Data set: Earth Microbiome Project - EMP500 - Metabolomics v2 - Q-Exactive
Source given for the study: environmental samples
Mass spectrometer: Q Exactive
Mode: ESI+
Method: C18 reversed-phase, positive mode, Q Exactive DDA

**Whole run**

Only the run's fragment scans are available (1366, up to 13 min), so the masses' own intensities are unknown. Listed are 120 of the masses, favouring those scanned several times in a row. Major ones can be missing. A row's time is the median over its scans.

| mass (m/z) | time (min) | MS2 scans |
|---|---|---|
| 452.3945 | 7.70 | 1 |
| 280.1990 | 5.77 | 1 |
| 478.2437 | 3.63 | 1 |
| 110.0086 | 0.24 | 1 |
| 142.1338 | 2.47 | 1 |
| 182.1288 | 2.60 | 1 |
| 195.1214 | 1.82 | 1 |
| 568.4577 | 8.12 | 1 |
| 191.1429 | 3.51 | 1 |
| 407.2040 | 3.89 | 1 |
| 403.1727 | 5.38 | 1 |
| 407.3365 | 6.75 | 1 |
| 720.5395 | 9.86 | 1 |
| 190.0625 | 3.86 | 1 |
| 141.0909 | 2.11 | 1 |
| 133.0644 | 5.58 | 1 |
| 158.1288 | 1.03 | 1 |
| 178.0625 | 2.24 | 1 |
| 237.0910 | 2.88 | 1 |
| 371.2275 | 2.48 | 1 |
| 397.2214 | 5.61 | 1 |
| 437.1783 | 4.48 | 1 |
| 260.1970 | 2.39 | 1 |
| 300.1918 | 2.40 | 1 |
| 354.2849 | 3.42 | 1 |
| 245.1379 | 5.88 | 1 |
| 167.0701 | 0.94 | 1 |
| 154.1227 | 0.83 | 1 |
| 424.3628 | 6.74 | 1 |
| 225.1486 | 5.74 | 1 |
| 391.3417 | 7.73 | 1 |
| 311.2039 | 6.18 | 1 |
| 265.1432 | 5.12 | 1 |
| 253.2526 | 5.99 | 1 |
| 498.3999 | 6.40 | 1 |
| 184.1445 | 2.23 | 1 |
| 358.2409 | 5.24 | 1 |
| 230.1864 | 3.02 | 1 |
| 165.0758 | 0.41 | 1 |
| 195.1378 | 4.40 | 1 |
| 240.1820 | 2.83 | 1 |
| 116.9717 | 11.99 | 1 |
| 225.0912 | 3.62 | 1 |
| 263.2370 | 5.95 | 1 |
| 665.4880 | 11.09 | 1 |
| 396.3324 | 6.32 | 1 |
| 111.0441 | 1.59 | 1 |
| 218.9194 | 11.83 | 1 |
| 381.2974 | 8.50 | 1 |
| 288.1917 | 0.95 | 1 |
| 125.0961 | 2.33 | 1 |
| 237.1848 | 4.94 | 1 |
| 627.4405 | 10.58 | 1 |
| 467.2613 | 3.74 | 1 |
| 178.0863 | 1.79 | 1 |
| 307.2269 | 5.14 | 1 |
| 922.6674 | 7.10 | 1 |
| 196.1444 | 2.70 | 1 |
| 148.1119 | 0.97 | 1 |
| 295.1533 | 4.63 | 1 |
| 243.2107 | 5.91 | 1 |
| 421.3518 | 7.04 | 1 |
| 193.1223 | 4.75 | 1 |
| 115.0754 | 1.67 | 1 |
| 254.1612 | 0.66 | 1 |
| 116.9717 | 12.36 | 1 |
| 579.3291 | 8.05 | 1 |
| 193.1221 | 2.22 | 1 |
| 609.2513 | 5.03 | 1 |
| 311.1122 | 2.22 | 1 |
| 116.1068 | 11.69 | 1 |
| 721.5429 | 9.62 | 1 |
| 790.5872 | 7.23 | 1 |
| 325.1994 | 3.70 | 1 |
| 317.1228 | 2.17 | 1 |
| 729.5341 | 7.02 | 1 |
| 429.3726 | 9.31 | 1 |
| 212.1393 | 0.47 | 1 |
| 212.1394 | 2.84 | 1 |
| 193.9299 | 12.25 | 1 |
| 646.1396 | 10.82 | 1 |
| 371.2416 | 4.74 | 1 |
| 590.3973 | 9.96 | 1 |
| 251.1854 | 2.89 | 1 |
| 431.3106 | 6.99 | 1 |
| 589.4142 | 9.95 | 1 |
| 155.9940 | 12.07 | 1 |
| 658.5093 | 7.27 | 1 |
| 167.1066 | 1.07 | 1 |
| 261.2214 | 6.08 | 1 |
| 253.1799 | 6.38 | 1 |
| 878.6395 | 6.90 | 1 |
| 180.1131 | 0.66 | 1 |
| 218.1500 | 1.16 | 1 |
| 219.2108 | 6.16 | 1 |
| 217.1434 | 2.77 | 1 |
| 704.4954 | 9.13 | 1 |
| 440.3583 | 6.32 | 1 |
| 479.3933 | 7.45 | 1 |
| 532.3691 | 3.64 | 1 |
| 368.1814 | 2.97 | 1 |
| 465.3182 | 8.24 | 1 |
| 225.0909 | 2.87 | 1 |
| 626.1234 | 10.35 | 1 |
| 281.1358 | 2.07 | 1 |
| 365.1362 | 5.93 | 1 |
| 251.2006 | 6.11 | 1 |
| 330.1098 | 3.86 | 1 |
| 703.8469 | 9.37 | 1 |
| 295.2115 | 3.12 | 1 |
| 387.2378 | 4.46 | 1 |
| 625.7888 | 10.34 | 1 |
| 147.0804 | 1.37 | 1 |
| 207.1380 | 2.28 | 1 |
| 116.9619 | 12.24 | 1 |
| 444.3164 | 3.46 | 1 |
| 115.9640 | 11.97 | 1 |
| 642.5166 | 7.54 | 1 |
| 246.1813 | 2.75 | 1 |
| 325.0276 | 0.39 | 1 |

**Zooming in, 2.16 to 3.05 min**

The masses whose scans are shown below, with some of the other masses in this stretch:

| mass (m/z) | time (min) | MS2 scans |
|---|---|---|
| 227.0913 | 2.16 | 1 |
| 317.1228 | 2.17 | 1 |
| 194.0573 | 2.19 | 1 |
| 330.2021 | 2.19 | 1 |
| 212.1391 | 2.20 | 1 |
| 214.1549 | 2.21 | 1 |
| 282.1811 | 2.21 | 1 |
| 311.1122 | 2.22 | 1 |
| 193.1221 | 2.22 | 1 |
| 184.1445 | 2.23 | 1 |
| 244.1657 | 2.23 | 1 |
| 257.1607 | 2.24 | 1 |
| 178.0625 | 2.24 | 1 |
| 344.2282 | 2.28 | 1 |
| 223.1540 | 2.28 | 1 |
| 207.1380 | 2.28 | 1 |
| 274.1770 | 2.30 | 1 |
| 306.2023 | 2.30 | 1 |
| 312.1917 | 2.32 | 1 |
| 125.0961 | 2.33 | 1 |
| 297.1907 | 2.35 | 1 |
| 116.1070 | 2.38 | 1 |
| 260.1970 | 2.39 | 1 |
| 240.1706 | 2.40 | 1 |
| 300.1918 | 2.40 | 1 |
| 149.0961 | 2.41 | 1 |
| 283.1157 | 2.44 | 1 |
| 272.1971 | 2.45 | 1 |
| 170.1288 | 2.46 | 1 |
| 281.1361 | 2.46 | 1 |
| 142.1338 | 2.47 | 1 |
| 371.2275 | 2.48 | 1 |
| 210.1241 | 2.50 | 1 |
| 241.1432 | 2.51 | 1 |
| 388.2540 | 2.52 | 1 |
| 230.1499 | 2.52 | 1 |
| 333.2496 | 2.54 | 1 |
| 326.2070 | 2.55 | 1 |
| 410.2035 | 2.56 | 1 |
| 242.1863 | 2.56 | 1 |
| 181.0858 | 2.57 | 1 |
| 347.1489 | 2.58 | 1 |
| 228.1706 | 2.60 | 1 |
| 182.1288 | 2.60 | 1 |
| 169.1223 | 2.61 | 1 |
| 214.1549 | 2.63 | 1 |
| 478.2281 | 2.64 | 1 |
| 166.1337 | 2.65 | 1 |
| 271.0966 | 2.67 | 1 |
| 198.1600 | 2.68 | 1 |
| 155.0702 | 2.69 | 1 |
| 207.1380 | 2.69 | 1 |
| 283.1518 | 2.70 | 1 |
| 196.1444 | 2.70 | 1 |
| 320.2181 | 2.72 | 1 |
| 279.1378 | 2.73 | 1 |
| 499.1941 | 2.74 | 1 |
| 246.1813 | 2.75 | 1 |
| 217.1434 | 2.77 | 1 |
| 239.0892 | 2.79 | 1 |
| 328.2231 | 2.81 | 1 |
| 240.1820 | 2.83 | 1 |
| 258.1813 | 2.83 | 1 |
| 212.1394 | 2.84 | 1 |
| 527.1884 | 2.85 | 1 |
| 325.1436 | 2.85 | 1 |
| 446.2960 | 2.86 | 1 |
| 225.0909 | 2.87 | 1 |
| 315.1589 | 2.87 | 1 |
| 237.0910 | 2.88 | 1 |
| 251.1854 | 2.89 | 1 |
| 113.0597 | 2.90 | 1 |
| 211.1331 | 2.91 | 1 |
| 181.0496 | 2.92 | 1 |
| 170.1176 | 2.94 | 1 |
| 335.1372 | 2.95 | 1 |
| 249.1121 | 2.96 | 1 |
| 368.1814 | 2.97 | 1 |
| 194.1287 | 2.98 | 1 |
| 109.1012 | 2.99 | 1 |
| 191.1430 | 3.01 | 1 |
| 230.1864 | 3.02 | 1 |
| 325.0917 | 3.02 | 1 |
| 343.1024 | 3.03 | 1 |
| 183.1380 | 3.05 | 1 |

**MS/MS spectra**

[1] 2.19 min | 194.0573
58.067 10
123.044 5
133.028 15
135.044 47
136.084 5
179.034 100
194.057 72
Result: Probably not a sample metabolite as such: calcium adduct ion, CaC4H14N2O4+. (p = 0.63)

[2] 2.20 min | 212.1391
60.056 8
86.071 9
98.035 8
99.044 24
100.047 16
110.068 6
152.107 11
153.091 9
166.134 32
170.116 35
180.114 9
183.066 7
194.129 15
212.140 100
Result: Tentative composition C10H18N3O2+. Another ion of the same compound would help confirm this. (p = 0.86).
Peak assignments:
- m/z 212.140 precursor
- m/z 194.129 C10H16N3O+ (H2O lost)
- m/z 180.114 C9H14N3O+ (CH4O lost)
- m/z 166.134 C9H16N3+ (CH2O2 lost)
- m/z 153.091 C9H13O2+ (CH5N3 lost)
- m/z 152.107 C9H14NO+ (CH4N2O lost)
- m/z 99.044 C5H7O2+
- m/z 98.035 C3H4N3O+
- m/z 86.071 C3H8N3+

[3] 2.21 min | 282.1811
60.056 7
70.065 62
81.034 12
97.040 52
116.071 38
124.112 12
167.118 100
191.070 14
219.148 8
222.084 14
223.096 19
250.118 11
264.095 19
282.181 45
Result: Tentative composition C14H24N3O3+. (p = 0.81).
Peak assignments:
- m/z 282.181 precursor
- m/z 219.148 C13H19N2O+ (CH5NO2 lost)
- m/z 167.118 C9H15N2O+
- m/z 124.112 C8H14N+
- m/z 116.071 C5H10NO2+
- m/z 97.040 C4H5N2O+
- m/z 81.034 C5H5O+
- m/z 70.065 C4H8N+

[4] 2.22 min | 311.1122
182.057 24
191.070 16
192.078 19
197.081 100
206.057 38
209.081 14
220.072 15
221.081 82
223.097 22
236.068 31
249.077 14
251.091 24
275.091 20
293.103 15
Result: Composition C15H19O7+; not identified further. (p = 0.99).
Peak assignments:
- m/z 293.103 C15H17O6+ (H2O lost)
- m/z 275.091 C15H15O5+ (2 H2O lost)
- m/z 251.091 C13H15O5+ (C2H4O2 lost)
- m/z 249.077 C13H13O5+ (C2H6O2 lost)
- m/z 236.068 C12H12O5+•
- m/z 223.097 C12H15O4+ (C3H4O3 lost)
- m/z 221.081 C12H13O4+ (C3H6O3 lost)
- m/z 220.072 C12H12O4+•
- m/z 209.081 C11H13O4+
- m/z 206.057 C11H10O4+•
- m/z 197.081 C10H13O4+
- m/z 192.078 C11H12O3+•
- m/z 191.070 C11H11O3+
- m/z 182.057 C9H10O4+•

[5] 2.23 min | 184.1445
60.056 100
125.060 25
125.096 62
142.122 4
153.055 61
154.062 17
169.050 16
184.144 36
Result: C9H18N3O+; most likely C9H17N3O as [M+H]+. No structure assigned. (p = 0.86).
Peak assignments:
- m/z 184.144 precursor
- m/z 142.122 C8H16NO+ (CH2N2 lost)
- m/z 125.096 C8H13O+ (CH5N3 lost)

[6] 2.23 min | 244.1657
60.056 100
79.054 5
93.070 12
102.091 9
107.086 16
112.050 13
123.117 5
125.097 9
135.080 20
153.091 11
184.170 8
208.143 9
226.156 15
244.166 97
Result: Tentative composition C11H22N3O3+. (p = 0.64).
Peak assignments:
- m/z 244.166 precursor
- m/z 226.156 C11H20N3O2+ (H2O lost)
- m/z 153.091 C9H13O2+ (C2H9N3O lost)
- m/z 135.080 C9H11O+
- m/z 125.097 C8H13O+
- m/z 123.117 C9H15+
- m/z 112.050 C4H6N3O+
- m/z 107.086 C8H11+
- m/z 102.091 C5H12NO+
- m/z 93.070 C7H9+
- m/z 79.054 C6H7+

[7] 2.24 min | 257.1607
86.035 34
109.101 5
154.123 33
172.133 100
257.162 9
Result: Tentative composition C11H21N4O3+. Another ion of the same compound would help confirm this. (p = 0.67).
Peak assignments:
- m/z 257.162 precursor
- m/z 172.133 C9H18NO2+ (C2H3N3O lost)
- m/z 154.123 C9H16NO+
- m/z 109.101 C8H13+

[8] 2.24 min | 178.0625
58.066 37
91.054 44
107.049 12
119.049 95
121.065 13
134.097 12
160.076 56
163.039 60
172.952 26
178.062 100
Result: Probably not a sample metabolite as such: calcium adduct ion, CaC4H14N2O3+. (p = 0.57)

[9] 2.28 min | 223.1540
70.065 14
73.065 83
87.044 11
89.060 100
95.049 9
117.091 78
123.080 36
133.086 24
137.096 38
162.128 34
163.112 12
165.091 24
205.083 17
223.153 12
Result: Small ions: 133.086 C6H13O3+, 117.091 C6H13O2+, 89.060 C4H9O2+, 73.065 C4H9O+, 70.065 C4H8N+.

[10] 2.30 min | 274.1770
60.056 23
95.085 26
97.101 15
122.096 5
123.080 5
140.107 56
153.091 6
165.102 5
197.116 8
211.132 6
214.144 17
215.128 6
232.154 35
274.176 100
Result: C12H24N3O4+; most likely C12H23N3O4 as [M+H]+. No structure assigned. (p = 0.79).
Peak assignments:
- m/z 274.176 precursor
- m/z 232.154 C11H22NO4+ (CH2N2 lost)
- m/z 215.128 C11H19O4+ (CH5N3 lost)
- m/z 214.144 C11H20NO3+ (CH4N2O lost)
- m/z 197.116 C11H17O3+ (CH7N3O lost)
- m/z 165.102 C9H13N2O+
- m/z 153.091 C9H13O2+
- m/z 140.107 C8H14NO+
- m/z 123.080 C8H11O+
- m/z 122.096 C8H12N+
- m/z 97.101 C7H13+
- m/z 95.085 C7H11+

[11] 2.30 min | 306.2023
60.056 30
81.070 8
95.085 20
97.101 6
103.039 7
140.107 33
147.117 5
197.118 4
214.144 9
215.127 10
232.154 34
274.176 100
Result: Tentative composition C13H28N3O5+. (p = 0.51).
Peak assignments:
- m/z 274.176 C12H24N3O4+ (CH4O lost)
- m/z 232.154 C11H22NO4+ (C2H6N2O lost)
- m/z 215.127 C11H19O4+ (C2H9N3O lost)
- m/z 214.144 C11H20NO3+ (C2H8N2O2 lost)
- m/z 197.118 C11H17O3+
- m/z 147.117 C11H15+
- m/z 140.107 C8H14NO+
- m/z 103.039 C4H7O3+
- m/z 97.101 C7H13+
- m/z 95.085 C7H11+
- m/z 81.070 C6H9+

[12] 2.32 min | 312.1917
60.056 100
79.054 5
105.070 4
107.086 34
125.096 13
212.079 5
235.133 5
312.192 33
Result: Tentative composition C15H26N3O4+. (p = 0.51).
Peak assignments:
- m/z 312.192 precursor
- m/z 235.133 C14H19O3+ (CH7N3O lost)
- m/z 125.096 C8H13O+
- m/z 107.086 C8H11+
- m/z 105.070 C8H9+
- m/z 79.054 C6H7+

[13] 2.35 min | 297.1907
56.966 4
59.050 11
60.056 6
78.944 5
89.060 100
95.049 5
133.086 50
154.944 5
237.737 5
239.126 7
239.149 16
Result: C13H29O7+; most likely C13H28O7 as [M+H]+. No structure assigned. (p = 0.95). Likely class: Organooxygen compounds.
Ranked candidates for C13H28O7 [M+H]+:
- 19% hexaethylene glycol monomethyl ether, COCCOCCOCCOCCOCCOCCO
- 11% CC(CO)OCCOCCOCCOCCOCCO (in silico)
- 10% OCCCOCCOCCOCCOCCOCCO
- 9% CC(O)COCCOCCOCCOCCOCCO
- 51% other
Peak assignments:
- m/z 239.149 C10H23O6+ (C3H6O lost)
- m/z 133.086 C6H13O3+
- m/z 95.049 C6H7O+
- m/z 89.060 C4H9O2+
- m/z 59.050 C3H7O+

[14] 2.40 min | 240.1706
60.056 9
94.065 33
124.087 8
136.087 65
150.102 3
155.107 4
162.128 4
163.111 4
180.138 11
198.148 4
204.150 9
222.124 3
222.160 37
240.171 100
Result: Composition C12H22N3O2+; not identified further. (p = 0.97).
Peak assignments:
- m/z 240.171 precursor
- m/z 222.160 C12H20N3O+ (H2O lost)
- m/z 204.150 C12H18N3+ (2 H2O lost)
- m/z 198.148 C11H20NO2+ (CH2N2 lost)
- m/z 180.138 C11H18NO+ (CH4N2O lost)
- m/z 163.111 C11H15O+ (CH7N3O lost)
- m/z 162.128 C11H16N+ (CH6N2O2 lost)
- m/z 155.107 C9H15O2+ (C3H7N3 lost)
- m/z 150.102 C8H12N3+ (C4H10O2 lost)
- m/z 136.087 C7H10N3+
- m/z 124.087 C6H10N3+
- m/z 94.065 C6H8N+

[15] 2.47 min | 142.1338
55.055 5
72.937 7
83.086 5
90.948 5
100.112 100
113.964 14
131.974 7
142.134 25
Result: C7H16N3+; most likely C7H15N3 as [M+H]+. No structure assigned. (p = 0.87).
Peak assignments:
- m/z 142.134 precursor
- m/z 100.112 C6H14N+ (CH2N2 lost)
- m/z 83.086 C6H11+ (CH5N3 lost)
- m/z 55.055 C4H7+ (C3H9N3 lost)

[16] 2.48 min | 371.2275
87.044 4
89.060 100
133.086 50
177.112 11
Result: Composition C16H35O9+; not identified further. (p = 0.99). Likely class: Organooxygen compounds.
Peak assignments:
- m/z 177.112 C8H17O4+
- m/z 133.086 C6H13O3+
- m/z 89.060 C4H9O2+
- m/z 87.044 C4H7O2+

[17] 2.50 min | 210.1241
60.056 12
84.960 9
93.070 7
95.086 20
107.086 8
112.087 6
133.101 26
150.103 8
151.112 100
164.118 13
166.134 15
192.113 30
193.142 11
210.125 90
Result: Composition C10H16N3O2+; not identified further.

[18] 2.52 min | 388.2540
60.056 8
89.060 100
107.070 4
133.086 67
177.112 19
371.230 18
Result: [M+NH4]+ of C16H34O9, probably Octaethylene glycol, OCCOCCOCCOCCOCCOCCOCCOCCO. (p = 0.89). Likely class: Organooxygen compounds.
Ranked candidates for C16H34O9 [M+NH4]+:
- 89% Octaethylene glycol, OCCOCCOCCOCCOCCOCCOCCOCCO
- 11% other
Peak assignments:
- m/z 177.112 C8H17O4+ from *CCOCCOCCOCCO
- m/z 133.086 C6H13O3+ from *CCOCCOCCO
- m/z 107.070 C4H11O3+ from *OCCOCCO
- m/z 89.060 C4H9O2+ from *CCOCCO

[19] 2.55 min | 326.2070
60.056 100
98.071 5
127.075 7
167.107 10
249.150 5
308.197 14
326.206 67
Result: Tentative composition C16H28N3O4+. (p = 0.51).
Peak assignments:
- m/z 326.206 precursor
- m/z 308.197 C16H26N3O3+ (H2O lost)
- m/z 167.107 C10H15O2+
- m/z 127.075 C7H11O2+
- m/z 98.071 C4H8N3+

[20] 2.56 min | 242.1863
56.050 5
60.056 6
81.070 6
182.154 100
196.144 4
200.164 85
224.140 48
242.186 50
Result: Composition C12H24N3O2+; not identified further. (p = 0.90). Likely class: Carboxylic acids and derivatives. A better scan would help confirm this.
Ranked candidates:
- 8% isoleucyl-lysine, CCC(C)C(N)C(=O)NC(CCCCN)C(=O)O as [M+H-H2O]+
- 6% 3-(4-aminobutyl)-6-(2-methylpropyl)piperazine-2,5-dione, CC(C)CC1NC(=O)C(CCCCN)NC1=O as [M+H]+
- 86% other
Peak assignments:
- m/z 242.186 precursor
- m/z 200.164 C11H22NO2+ (CH2N2 lost)
- m/z 196.144 C10H18N3O+ (C2H6O lost)
- m/z 182.154 C11H20NO+ (CH4N2O lost)
- m/z 81.070 C6H9+
- m/z 56.050 C3H6N+

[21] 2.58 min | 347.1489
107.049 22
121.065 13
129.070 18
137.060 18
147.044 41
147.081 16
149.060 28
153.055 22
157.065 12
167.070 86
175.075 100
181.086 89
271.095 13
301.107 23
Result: Composition C19H23O6+; not identified further. (p = 1.00).
Peak assignments:
- m/z 301.107 C17H17O5+ (C2H6O lost)
- m/z 271.095 C16H15O4+ (C3H8O2 lost)
- m/z 181.086 C10H13O3+
- m/z 175.075 C11H11O2+
- m/z 167.070 C9H11O3+
- m/z 157.065 C11H9O+
- m/z 153.055 C8H9O3+
- m/z 149.060 C9H9O2+
- m/z 147.081 C10H11O+
- m/z 147.044 C9H7O2+
- m/z 137.060 C8H9O2+
- m/z 129.070 C10H9+
- m/z 121.065 C8H9O+
- m/z 107.049 C7H7O+

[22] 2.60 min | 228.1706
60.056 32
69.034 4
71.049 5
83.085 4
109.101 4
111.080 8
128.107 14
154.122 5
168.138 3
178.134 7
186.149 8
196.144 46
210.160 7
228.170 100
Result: Composition C11H22N3O2+; not identified further. (p = 0.93).
Peak assignments:
- m/z 228.170 precursor
- m/z 210.160 C11H20N3O+ (H2O lost)
- m/z 196.144 C10H18N3O+ (CH4O lost)
- m/z 186.149 C10H20NO2+ (CH2N2 lost)
- m/z 178.134 C10H16N3+
- m/z 168.138 C10H18NO+ (CH4N2O lost)
- m/z 154.122 C9H16NO+ (C2H6N2O lost)
- m/z 128.107 C7H14NO+
- m/z 111.080 C7H11O+
- m/z 109.101 C8H13+
- m/z 83.085 C6H11+
- m/z 71.049 C4H7O+
- m/z 69.034 C4H5O+

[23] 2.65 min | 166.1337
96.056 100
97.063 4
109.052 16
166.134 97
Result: Composition C9H16N3+; not identified further. (p = 0.99).
Peak assignments:
- m/z 166.134 precursor
- m/z 96.056 C4H6N3+ (C5H10 lost)

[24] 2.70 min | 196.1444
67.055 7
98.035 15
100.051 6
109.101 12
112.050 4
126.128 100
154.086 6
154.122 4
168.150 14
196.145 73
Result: C10H18N3O+; most likely C10H17N3O as [M+H]+. No structure assigned. (p = 0.76).
Peak assignments:
- m/z 196.145 precursor
- m/z 168.150 C9H18N3+ (CO lost)
- m/z 154.122 C9H16NO+ (CH2N2 lost)
- m/z 126.128 C8H16N+ (C2H2N2O lost)
- m/z 112.050 C4H6N3O+ (C6H12 lost)
- m/z 109.101 C8H13+ (C2H5N3O lost)
- m/z 100.051 C3H6N3O+ (C7H12 lost)
- m/z 98.035 C3H4N3O+ (C7H14 lost)
- m/z 67.055 C5H7+

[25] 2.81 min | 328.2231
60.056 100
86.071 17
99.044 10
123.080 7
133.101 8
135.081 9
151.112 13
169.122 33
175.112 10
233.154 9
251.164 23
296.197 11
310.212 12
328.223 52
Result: Tentative composition C16H30N3O4+. (p = 0.84).
Peak assignments:
- m/z 328.223 precursor
- m/z 310.212 C16H28N3O3+ (H2O lost)
- m/z 296.197 C15H26N3O3+ (CH4O lost)
- m/z 251.164 C15H23O3+ (CH7N3O lost)
- m/z 233.154 C15H21O2+
- m/z 175.112 C12H15O+
- m/z 169.122 C10H17O2+
- m/z 151.112 C10H15O+
- m/z 135.081 C9H11O+
- m/z 133.101 C10H13+
- m/z 123.080 C8H11O+
- m/z 99.044 C5H7O2+
- m/z 86.071 C3H8N3+

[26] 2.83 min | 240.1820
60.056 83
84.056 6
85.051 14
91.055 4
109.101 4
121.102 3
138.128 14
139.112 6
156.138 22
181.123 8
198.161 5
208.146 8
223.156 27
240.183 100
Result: C11H22N5O+; most likely C11H21N5O as [M+H]+. No structure assigned. (p = 0.93).
Peak assignments:
- m/z 240.183 precursor
- m/z 223.156 C11H19N4O+ (NH3 lost)
- m/z 198.161 C10H20N3O+ (CH2N2 lost)
- m/z 156.138 C9H18NO+ (C2H4N4 lost)
- m/z 138.128 C9H16N+
- m/z 109.101 C8H13+
- m/z 91.055 C7H7+
- m/z 84.056 C3H6N3+

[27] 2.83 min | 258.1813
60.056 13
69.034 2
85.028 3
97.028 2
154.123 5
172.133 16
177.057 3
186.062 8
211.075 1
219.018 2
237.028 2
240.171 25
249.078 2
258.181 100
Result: C12H24N3O3+; most likely C12H23N3O3 as [M+H]+. No structure assigned. (p = 0.70).
Peak assignments:
- m/z 258.181 precursor
- m/z 240.171 C12H22N3O2+ (H2O lost)
- m/z 172.133 C9H18NO2+ (C3H6N2O lost)
- m/z 154.123 C9H16NO+
- m/z 97.028 C5H5O2+
- m/z 85.028 C4H5O2+
- m/z 69.034 C4H5O+

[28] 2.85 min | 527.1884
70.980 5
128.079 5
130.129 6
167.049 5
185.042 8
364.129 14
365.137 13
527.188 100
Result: Tentative composition C26H32NaO10+. (p = 0.86).
Peak assignments:
- m/z 527.188 precursor
- m/z 365.137 C20H22NaO5+
- m/z 364.129 C20H21NaO5+•
- m/z 185.042 C6H10NaO5+
- m/z 167.049 C12H7O+

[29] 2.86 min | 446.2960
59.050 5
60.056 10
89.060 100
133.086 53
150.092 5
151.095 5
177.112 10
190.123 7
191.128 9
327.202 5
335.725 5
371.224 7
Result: C19H44NO10+; most likely C19H40O10 as [M+NH4]+. No structure assigned. (p = 0.95). Likely class: Organooxygen compounds.
Peak assignments:
- m/z 327.202 C14H31O8+
- m/z 191.128 C9H19O4+
- m/z 190.123 C12H16NO+
- m/z 177.112 C8H17O4+
- m/z 150.092 C9H12NO+
- m/z 133.086 C6H13O3+
- m/z 89.060 C4H9O2+
- m/z 59.050 C3H7O+

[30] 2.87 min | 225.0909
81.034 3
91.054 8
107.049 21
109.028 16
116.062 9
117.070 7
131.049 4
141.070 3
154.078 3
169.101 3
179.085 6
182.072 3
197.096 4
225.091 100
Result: Composition C15H13O2+; not identified further. (p = 1.00).
Peak assignments:
- m/z 225.091 precursor
- m/z 197.096 C14H13O+ (CO lost)
- m/z 182.072 C13H10O+•
- m/z 179.085 C14H11+ (CH2O2 lost)
- m/z 169.101 C13H13+ (C2O2 lost)
- m/z 154.078 C12H10+•
- m/z 141.070 C11H9+ (C4H4O2 lost)
- m/z 131.049 C9H7O+ (C6H6O lost)
- m/z 117.070 C9H9+
- m/z 116.062 C9H8+•
- m/z 109.028 C6H5O2+
- m/z 107.049 C7H7O+
- m/z 91.054 C7H7+
- m/z 81.034 C5H5O+

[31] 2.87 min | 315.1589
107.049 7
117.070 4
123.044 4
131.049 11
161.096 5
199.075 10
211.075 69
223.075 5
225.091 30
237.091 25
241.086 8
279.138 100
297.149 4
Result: Composition C19H23O4+; not identified further. (p = 1.00).
Peak assignments:
- m/z 297.149 C19H21O3+ (H2O lost)
- m/z 279.138 C19H19O2+ (2 H2O lost)
- m/z 241.086 C15H13O3+ (C4H10O lost)
- m/z 237.091 C16H13O2+
- m/z 225.091 C15H13O2+ (C4H10O2 lost)
- m/z 211.075 C14H11O2+
- m/z 199.075 C13H11O2+
- m/z 161.096 C11H13O+
- m/z 131.049 C9H7O+
- m/z 123.044 C7H7O2+
- m/z 117.070 C9H9+
- m/z 107.049 C7H7O+

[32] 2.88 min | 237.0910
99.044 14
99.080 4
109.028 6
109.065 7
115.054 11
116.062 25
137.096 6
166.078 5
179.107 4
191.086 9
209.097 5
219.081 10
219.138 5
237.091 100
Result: Composition C16H13O2+; not identified further. (p = 0.99).
Peak assignments:
- m/z 237.091 precursor
- m/z 219.081 C16H11O+ (H2O lost)
- m/z 191.086 C15H11+ (CH2O2 lost)
- m/z 166.078 C13H10+•
- m/z 116.062 C9H8+•
- m/z 115.054 C9H7+
- m/z 109.028 C6H5O2+
- m/z 99.044 C5H7O2+

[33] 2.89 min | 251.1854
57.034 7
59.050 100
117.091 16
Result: Composition C12H27O5+; not identified further. (p = 1.00). Likely class: Organooxygen compounds.
Peak assignments:
- m/z 117.091 C6H13O2+
- m/z 59.050 C3H7O+
- m/z 57.034 C3H5O+

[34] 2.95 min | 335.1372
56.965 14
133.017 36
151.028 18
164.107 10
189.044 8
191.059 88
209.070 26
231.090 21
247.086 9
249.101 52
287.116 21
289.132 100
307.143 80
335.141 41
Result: Reads as metal adduct ion. (p = 0.82)

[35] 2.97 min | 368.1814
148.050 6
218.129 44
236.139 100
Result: C17H26N3O6+; most likely C17H25N3O6 as [M+H]+. No structure assigned. (p = 0.97). Likely class: Pyrimidine nucleosides.
Ranked candidates for C17H25N3O6 [M+H]+:
- 15% CCCCCC(O)c1cnc2ccn(C3OC(CO)C(O)C3O)c(=O)n12 (in silico)
- 85% other
Peak assignments:
- m/z 236.139 C12H18N3O2+
- m/z 218.129 C12H16N3O+
- m/z 148.050 C7H6N3O+

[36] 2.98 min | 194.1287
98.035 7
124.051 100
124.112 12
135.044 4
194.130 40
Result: Composition C10H16N3O+; not identified further. (p = 0.97).
Peak assignments:
- m/z 194.130 precursor
- m/z 124.112 C8H14N+ (C2H2N2O lost)
- m/z 124.051 C5H6N3O+ (C5H10 lost)
- m/z 98.035 C3H4N3O+ (C7H12 lost)

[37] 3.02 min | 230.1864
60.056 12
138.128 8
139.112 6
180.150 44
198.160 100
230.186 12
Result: C11H24N3O2+; most likely C11H23N3O2 as [M+H]+. No structure assigned. (p = 0.86).
Peak assignments:
- m/z 230.186 precursor
- m/z 198.160 C10H20N3O+ (CH4O lost)
- m/z 180.150 C10H18N3+
- m/z 139.112 C9H15O+ (C2H9N3O lost)
- m/z 138.128 C9H16N+ (C2H8N2O2 lost)

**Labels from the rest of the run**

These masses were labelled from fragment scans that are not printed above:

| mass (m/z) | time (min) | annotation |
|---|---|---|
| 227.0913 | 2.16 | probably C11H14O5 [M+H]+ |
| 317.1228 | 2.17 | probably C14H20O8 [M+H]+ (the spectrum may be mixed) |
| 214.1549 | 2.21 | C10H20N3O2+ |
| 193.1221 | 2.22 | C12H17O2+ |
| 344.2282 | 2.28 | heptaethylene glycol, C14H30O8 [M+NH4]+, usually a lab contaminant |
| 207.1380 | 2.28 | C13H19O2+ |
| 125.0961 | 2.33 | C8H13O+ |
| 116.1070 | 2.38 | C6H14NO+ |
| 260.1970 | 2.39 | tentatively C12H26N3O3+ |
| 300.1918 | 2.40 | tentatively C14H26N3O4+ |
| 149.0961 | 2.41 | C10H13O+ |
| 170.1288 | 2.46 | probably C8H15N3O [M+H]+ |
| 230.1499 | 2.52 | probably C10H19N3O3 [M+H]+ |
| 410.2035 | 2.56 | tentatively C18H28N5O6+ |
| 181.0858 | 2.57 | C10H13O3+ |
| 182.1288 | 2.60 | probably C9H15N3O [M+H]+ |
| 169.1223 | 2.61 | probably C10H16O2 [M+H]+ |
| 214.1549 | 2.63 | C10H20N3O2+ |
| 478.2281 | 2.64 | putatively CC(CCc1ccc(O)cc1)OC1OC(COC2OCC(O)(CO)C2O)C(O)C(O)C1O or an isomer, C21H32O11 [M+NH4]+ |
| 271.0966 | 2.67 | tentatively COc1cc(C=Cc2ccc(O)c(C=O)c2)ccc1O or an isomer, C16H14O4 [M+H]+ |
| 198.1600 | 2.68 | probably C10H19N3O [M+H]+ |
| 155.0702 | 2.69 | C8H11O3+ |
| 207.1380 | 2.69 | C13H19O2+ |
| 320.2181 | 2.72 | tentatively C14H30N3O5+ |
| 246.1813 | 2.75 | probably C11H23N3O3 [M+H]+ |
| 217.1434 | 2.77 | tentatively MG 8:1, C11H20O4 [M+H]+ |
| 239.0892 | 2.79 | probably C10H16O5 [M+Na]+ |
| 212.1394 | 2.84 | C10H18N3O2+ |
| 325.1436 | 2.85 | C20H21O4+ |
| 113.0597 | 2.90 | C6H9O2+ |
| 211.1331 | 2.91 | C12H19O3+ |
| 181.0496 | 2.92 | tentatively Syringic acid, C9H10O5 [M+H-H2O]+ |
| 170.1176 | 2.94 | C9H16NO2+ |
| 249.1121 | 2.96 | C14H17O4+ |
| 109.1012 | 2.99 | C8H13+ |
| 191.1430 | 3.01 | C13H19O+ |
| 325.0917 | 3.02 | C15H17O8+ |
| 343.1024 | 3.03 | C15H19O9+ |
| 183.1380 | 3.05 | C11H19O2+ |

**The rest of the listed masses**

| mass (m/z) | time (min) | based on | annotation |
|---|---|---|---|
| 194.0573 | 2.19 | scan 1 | probably a calcium adduct ion |
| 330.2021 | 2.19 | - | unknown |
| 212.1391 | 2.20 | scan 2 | tentatively C10H18N3O2+ |
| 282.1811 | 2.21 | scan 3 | tentatively C14H24N3O3+ |
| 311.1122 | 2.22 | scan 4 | C15H19O7+ |
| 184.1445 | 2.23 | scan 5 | probably C9H17N3O [M+H]+ |
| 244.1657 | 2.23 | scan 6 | tentatively C11H22N3O3+ |
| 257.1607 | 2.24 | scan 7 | tentatively C11H21N4O3+ |
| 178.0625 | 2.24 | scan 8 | probably a calcium adduct ion |
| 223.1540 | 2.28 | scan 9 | unknown |
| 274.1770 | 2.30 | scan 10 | probably C12H23N3O4 [M+H]+ |
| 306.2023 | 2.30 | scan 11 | tentatively C13H28N3O5+ |
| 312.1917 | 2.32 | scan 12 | tentatively C15H26N3O4+ |
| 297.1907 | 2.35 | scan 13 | probably C13H28O7 [M+H]+ |
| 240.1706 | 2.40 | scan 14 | C12H22N3O2+ |
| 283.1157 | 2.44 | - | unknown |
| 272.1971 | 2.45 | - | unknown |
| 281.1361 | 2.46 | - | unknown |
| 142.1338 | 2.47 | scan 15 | probably C7H15N3 [M+H]+ |
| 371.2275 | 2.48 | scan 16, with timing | probably [M+H]+ of the molecule that gives 388.2540 (likely Octaethylene glycol), usually a lab contaminant |
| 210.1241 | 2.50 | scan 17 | probably C10H16N3O2+ |
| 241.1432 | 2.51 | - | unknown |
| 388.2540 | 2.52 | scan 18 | likely Octaethylene glycol, C16H34O9 [M+NH4]+, usually a lab contaminant |
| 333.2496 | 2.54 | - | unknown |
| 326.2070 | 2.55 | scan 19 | tentatively C16H28N3O4+ |
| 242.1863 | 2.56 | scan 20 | probably C12H24N3O2+ |
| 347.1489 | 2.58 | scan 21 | C19H23O6+ |
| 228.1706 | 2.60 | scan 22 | C11H22N3O2+ |
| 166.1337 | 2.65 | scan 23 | C9H16N3+ |
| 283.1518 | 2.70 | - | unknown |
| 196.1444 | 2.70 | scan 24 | probably C10H17N3O [M+H]+ |
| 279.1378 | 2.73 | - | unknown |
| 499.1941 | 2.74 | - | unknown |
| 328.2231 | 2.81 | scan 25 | tentatively C16H30N3O4+ |
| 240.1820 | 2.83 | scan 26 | probably C11H21N5O [M+H]+ |
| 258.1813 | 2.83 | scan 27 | probably C12H23N3O3 [M+H]+ |
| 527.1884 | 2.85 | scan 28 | tentatively C26H32NaO10+ |
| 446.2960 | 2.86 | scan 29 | probably C19H40O10 [M+NH4]+ |
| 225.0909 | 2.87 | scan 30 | C15H13O2+ |
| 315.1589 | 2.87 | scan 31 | C19H23O4+ |
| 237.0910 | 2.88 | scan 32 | C16H13O2+ |
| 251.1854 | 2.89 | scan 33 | C12H27O5+ |
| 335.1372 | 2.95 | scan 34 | probably a metal adduct ion |
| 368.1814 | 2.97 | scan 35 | probably C17H25N3O6 [M+H]+ |
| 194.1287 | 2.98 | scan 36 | C10H16N3O+ |
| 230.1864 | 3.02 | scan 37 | probably C11H23N3O2 [M+H]+ |

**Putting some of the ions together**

- At 2.52 min, 2 masses probably come from one molecule, likely Octaethylene glycol (C16H34O9), usually a lab contaminant: 388.2540 [M+NH4]+ and 371.2275 [M+H]+.